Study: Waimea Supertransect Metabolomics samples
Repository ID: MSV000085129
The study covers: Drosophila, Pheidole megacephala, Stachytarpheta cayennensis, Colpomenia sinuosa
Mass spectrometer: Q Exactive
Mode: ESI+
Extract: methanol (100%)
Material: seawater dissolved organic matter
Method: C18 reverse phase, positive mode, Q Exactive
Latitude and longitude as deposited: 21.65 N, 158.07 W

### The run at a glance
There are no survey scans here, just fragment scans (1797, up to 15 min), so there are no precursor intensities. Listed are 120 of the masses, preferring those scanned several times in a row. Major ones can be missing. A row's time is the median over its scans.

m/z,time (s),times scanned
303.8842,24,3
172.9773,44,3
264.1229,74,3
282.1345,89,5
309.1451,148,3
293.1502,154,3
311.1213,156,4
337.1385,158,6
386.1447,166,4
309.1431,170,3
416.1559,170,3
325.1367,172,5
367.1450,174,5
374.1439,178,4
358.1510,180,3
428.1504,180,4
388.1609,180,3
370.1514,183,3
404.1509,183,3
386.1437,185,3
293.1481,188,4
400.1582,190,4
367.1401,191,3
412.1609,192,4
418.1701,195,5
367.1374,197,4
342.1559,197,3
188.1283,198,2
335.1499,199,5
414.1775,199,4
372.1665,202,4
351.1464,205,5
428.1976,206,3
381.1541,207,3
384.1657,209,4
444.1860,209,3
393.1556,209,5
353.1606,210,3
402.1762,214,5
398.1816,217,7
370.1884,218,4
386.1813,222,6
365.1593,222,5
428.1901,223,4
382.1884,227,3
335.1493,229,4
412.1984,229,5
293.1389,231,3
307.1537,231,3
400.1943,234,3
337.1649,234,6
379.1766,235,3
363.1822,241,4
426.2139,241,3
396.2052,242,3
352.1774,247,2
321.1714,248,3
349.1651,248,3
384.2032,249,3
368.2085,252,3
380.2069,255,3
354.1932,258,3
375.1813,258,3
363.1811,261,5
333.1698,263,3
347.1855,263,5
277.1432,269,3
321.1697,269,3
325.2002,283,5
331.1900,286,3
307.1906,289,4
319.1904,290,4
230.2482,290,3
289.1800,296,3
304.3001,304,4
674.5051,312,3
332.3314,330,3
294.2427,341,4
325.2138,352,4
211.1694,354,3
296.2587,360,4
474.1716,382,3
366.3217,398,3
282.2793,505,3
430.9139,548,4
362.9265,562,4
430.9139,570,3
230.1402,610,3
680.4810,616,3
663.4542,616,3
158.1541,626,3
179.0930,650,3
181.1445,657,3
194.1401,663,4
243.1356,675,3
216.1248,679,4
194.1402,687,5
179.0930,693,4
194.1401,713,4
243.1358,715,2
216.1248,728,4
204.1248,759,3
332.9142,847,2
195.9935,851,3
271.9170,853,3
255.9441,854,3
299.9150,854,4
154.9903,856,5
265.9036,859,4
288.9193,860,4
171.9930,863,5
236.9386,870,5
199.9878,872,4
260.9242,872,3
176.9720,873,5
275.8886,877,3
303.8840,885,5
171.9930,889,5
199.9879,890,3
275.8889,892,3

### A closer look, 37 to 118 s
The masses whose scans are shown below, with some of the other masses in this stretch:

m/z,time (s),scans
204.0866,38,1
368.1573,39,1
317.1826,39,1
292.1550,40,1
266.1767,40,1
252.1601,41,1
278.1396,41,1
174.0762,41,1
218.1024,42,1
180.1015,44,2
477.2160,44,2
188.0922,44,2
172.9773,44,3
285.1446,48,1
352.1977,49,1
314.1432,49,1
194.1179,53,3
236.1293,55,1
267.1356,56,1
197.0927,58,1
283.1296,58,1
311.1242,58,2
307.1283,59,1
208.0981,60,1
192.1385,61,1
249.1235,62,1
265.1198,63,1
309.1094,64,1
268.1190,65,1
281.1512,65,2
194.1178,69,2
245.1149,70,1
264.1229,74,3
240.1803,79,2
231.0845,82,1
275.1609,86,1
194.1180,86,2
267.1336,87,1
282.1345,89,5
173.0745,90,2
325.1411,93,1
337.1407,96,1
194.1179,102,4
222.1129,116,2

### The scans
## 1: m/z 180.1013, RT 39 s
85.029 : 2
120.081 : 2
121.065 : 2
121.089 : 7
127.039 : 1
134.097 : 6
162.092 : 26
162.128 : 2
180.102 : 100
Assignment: Losses from the precursor: H2O to 162.092, CH2O2 to 134.097. Ion C10H14NO2+, likely [M+H]+ of C10H13NO2; structure open. Estimated probability 0.90.
Candidates for C10H13NO2 [M+H]+, with the chance of each: fusaric acid, CCCCc1ccc(C(=O)O)nc1: 10% | 3-(5-ethyl-2-pyridinyl)propanoic acid, CCc1ccc(CCC(=O)O)nc1: 4% | other: 86%

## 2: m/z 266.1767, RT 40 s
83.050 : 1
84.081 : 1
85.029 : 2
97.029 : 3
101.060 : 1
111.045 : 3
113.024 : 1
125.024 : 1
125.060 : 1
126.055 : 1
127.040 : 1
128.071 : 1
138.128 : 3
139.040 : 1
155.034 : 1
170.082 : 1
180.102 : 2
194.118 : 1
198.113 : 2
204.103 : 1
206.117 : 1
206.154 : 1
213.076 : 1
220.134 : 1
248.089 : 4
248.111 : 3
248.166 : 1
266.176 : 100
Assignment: Losses from the precursor: H2O to 248.166. By mass alone: 139.040 C7H7O3+, 138.128 C9H16N+, 111.045 C6H7O2+, 97.029 C5H5O2+, 85.029 C4H5O2+.

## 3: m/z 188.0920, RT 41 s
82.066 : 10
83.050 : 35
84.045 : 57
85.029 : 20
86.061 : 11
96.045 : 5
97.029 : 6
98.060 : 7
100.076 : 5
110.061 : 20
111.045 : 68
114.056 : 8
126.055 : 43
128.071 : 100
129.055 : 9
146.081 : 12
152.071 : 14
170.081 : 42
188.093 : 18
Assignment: Composition C8H14NO4+; not identified further. Estimated probability 1.00. Likely class: Organooxygen compounds.

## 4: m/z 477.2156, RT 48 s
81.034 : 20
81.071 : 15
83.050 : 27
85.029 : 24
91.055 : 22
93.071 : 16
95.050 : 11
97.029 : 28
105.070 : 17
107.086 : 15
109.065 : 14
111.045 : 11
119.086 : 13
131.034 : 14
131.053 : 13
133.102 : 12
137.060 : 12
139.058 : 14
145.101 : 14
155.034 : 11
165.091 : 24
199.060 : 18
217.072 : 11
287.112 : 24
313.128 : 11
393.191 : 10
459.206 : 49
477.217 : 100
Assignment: Losses from the precursor: H2O to 459.206. By mass alone: 97.029 C5H5O2+, 91.055 C7H7+, 85.029 C4H5O2+, 83.050 C5H7O+, 81.034 C5H5O+. Candidate ion formulas, none certain: C23H33N4O5S+, score 0.12.

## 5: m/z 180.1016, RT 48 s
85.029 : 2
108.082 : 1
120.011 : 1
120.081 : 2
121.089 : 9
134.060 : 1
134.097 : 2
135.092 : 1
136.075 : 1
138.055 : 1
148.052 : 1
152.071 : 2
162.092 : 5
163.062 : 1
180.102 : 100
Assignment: Ion C10H14NO2+, likely [M+H]+ of C10H13NO2; structure open. Estimated probability 0.87.

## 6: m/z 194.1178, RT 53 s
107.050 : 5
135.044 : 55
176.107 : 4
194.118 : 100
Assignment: Composition C11H16NO2+; not identified further. Estimated probability 1.00.

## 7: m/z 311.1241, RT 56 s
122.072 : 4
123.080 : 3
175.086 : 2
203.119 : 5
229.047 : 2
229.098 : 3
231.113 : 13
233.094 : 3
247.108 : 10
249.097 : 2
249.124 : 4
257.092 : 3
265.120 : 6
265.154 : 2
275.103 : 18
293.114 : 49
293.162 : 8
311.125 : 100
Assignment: Ion C14H19N2O6+, likely [M+H]+ of C14H18N2O6; structure open. Estimated probability 0.91.
Candidates for C14H18N2O6 [M+H]+, with the chance of each: O=C(O)CCCNC1=CC(=O)C(NCCCC(=O)O)=CC1=O: 14% | O=C(O)CCCCNC=CC1=CC(C(=O)O)=NC(C(=O)O)C1 (in silico): 6% | other: 80%

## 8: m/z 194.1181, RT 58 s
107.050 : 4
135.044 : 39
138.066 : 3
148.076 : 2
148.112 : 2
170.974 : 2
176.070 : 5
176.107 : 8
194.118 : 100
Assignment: Ion C11H16NO2+, likely [M+H]+ of C11H15NO2; structure open. Estimated probability 0.84.
Candidates for C11H15NO2 [M+H]+, with the chance of each: 2-phenyl-2-(propylamino)acetic acid, CCCNC(C(=O)O)c1ccccc1: 13% | 2-phenyl-2-(trimethylazaniumyl)acetate, C[N+](C)(C)C(C(=O)[O-])c1ccccc1: 7% | other: 80%

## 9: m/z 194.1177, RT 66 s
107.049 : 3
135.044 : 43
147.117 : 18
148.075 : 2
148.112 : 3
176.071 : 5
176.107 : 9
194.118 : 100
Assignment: Ion C11H16NO2+, likely [M+H]+ of C11H15NO2; structure open. Estimated probability 0.86.
Candidates for C11H15NO2 [M+H]+, with the chance of each: 2-phenyl-2-(propylamino)acetic acid, CCCNC(C(=O)O)c1ccccc1: 14% | 2-phenyl-2-(trimethylazaniumyl)acetate, C[N+](C)(C)C(C(=O)[O-])c1ccccc1: 7% | other: 79%

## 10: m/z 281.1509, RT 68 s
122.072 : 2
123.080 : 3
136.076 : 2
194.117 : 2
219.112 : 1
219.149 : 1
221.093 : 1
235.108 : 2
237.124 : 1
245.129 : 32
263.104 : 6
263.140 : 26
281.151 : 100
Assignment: Composition C14H21N2O4+; not identified further. Estimated probability 1.00.

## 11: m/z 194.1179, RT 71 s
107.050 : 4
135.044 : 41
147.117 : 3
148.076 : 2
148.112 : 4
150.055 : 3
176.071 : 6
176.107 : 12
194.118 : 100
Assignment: Ion C11H16NO2+, likely [M+H]+ of C11H15NO2; structure open. Estimated probability 0.87.
Candidates for C11H15NO2 [M+H]+, with the chance of each: 2-phenyl-2-(propylamino)acetic acid, CCCNC(C(=O)O)c1ccccc1: 14% | 2-phenyl-2-(trimethylazaniumyl)acetate, C[N+](C)(C)C(C(=O)[O-])c1ccccc1: 7% | other: 79%

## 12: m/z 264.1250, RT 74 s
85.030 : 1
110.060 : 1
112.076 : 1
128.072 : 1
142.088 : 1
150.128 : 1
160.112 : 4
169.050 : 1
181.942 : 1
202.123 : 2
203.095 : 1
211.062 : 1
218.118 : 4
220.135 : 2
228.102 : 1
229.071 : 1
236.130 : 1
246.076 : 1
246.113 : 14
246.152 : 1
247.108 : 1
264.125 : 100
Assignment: Composition C14H18NO4+; not identified further. Estimated probability 1.00.

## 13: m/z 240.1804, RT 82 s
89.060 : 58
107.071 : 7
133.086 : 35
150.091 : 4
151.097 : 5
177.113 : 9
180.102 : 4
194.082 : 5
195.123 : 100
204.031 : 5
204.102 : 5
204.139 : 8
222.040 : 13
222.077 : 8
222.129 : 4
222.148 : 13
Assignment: Ion C10H26NO5+, likely [M+NH4]+ of C10H22O5; structure open. Estimated probability 0.92. Likely class: Organooxygen compounds.
Candidates for C10H22O5 [M+NH4]+, with the chance of each: 3,6,9,12-Tetraoxatetradecan-1-ol, CCOCCOCCOCCOCCO: 43% | other: 57%

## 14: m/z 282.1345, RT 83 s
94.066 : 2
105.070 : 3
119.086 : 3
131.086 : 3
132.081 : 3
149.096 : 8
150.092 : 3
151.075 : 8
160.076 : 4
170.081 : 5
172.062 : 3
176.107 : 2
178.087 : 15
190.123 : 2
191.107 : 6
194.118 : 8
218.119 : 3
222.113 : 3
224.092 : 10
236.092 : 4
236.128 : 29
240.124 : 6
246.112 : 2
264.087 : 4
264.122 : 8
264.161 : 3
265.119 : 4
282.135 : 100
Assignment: Ion C14H20NO5+, likely [M+H]+ of C14H19NO5; structure open. Estimated probability 0.93. Likely class: Carboxylic acids and derivatives.
Candidates for C14H19NO5 [M+H]+, with the chance of each: CC(=O)C=CC=C(C)C1CNC(C(=O)O)C1CC(=O)O (in silico): 22% | other: 78%

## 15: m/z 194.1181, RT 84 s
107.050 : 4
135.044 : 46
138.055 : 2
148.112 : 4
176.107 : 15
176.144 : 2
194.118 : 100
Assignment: Composition C11H16NO2+; not identified further. Estimated probability 1.00.

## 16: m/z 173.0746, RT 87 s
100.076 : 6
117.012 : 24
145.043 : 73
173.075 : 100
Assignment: Ion C7H13N2OS+, likely [M+H]+ of C7H12N2OS; structure open. Estimated probability 0.90.
Candidates for C7H12N2OS [M+H]+, with the chance of each: 3-ethyl-2-ethylimino-1,3-thiazolidin-4-one, CCN=C1SCC(=O)N1CC: 13% | 1,3-diethyl-2-sulfanylideneimidazolidin-4-one, CCN1CC(=O)N(CC)C1=S: 9% | other: 78%

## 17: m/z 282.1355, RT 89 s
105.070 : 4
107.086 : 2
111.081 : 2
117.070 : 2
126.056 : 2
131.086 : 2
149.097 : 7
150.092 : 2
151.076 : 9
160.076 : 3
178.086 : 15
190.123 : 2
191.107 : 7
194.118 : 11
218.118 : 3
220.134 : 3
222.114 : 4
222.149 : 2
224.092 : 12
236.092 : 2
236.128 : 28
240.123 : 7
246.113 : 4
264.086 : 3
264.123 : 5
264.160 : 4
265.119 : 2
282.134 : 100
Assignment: Ion C14H20NO5+, likely [M+H]+ of C14H19NO5; structure open. Estimated probability 0.93.

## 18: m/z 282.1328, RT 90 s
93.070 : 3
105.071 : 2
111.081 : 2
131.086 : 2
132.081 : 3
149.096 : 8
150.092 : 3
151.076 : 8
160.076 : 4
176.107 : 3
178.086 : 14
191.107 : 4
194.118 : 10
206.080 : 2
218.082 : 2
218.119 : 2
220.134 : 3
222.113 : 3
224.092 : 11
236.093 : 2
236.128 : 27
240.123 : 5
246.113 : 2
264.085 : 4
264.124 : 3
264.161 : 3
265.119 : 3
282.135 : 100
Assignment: Ion C14H20NO5+, likely [M+H]+ of C14H19NO5; structure open. Estimated probability 0.95.
Candidates for C14H19NO5 [M+H]+, with the chance of each: CC(=O)C=CC=C(C)C1CNC(C(=O)O)C1CC(=O)O (in silico): 22% | other: 78%

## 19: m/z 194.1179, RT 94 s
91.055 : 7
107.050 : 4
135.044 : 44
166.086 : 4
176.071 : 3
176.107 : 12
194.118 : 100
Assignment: Composition C11H16NO2+; not identified further. Estimated probability 1.00.

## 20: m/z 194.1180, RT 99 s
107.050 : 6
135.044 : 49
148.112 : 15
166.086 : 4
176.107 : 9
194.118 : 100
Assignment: Ion C11H16NO2+, likely [M+H]+ of C11H15NO2; structure open. Estimated probability 0.86.
Candidates for C11H15NO2 [M+H]+, with the chance of each: 2-phenyl-2-(propylamino)acetic acid, CCCNC(C(=O)O)c1ccccc1: 14% | 2-phenyl-2-(trimethylazaniumyl)acetate, C[N+](C)(C)C(C(=O)[O-])c1ccccc1: 7% | other: 79%

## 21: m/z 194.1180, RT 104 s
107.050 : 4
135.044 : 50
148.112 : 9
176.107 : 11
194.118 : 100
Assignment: Ion C11H16NO2+, likely [M+H]+ of C11H15NO2; structure open. Estimated probability 0.86.
Candidates for C11H15NO2 [M+H]+, with the chance of each: 2-phenyl-2-(propylamino)acetic acid, CCCNC(C(=O)O)c1ccccc1: 14% | 2-phenyl-2-(trimethylazaniumyl)acetate, C[N+](C)(C)C(C(=O)[O-])c1ccccc1: 7% | other: 79%

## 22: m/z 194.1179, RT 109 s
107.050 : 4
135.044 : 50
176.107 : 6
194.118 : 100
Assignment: Ion C11H16NO2+, likely [M+H]+ of C11H15NO2; structure open. Estimated probability 0.86.
Candidates for C11H15NO2 [M+H]+, with the chance of each: 2-phenyl-2-(propylamino)acetic acid, CCCNC(C(=O)O)c1ccccc1: 14% | 2-phenyl-2-(trimethylazaniumyl)acetate, C[N+](C)(C)C(C(=O)[O-])c1ccccc1: 7% | other: 79%

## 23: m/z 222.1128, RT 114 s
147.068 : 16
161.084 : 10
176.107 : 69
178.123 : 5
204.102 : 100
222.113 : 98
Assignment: Ion C12H16NO3+, likely [M+H]+ of C12H15NO3; structure open. Estimated probability 0.91.

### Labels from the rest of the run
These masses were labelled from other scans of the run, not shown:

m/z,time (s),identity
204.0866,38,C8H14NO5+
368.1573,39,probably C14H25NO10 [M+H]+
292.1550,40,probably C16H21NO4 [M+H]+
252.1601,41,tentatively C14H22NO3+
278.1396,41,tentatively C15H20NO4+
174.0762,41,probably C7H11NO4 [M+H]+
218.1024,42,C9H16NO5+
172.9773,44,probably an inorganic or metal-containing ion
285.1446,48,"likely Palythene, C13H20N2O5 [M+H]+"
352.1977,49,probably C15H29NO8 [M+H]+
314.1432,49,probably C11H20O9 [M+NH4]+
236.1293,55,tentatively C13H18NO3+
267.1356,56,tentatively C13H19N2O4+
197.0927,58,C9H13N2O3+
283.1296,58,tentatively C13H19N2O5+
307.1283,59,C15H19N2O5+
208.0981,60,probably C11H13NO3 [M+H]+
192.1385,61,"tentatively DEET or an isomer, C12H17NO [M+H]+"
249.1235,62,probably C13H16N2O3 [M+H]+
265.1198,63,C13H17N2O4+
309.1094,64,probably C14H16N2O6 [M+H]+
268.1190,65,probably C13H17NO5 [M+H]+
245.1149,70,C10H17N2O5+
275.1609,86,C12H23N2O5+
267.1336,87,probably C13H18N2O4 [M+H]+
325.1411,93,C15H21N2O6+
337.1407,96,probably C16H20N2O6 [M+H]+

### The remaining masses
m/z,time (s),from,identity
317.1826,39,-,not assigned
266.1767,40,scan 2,not assigned
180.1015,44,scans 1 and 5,probably C10H13NO2 [M+H]+
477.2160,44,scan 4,not assigned
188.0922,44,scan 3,C8H14NO4+
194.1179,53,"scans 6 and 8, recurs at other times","probably C11H15NO2 [M+H]+ (perhaps background, or a peak's tail)"
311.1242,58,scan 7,probably C14H18N2O6 [M+H]+
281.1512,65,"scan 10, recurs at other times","C14H21N2O4+ (perhaps background, or a peak's tail)"
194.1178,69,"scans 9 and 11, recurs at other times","probably C11H15NO2 [M+H]+ (perhaps background, or a peak's tail)"
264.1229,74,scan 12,C14H18NO4+
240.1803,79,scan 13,probably C10H22O5 [M+NH4]+
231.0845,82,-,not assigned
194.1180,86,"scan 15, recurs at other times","C11H16NO2+ (perhaps background, or a peak's tail)"
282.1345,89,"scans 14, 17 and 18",probably C14H19NO5 [M+H]+
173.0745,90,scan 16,probably C7H12N2OS [M+H]+
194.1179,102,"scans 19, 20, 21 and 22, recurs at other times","probably C11H15NO2 [M+H]+ (perhaps background, or a peak's tail)"
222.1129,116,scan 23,probably C12H15NO3 [M+H]+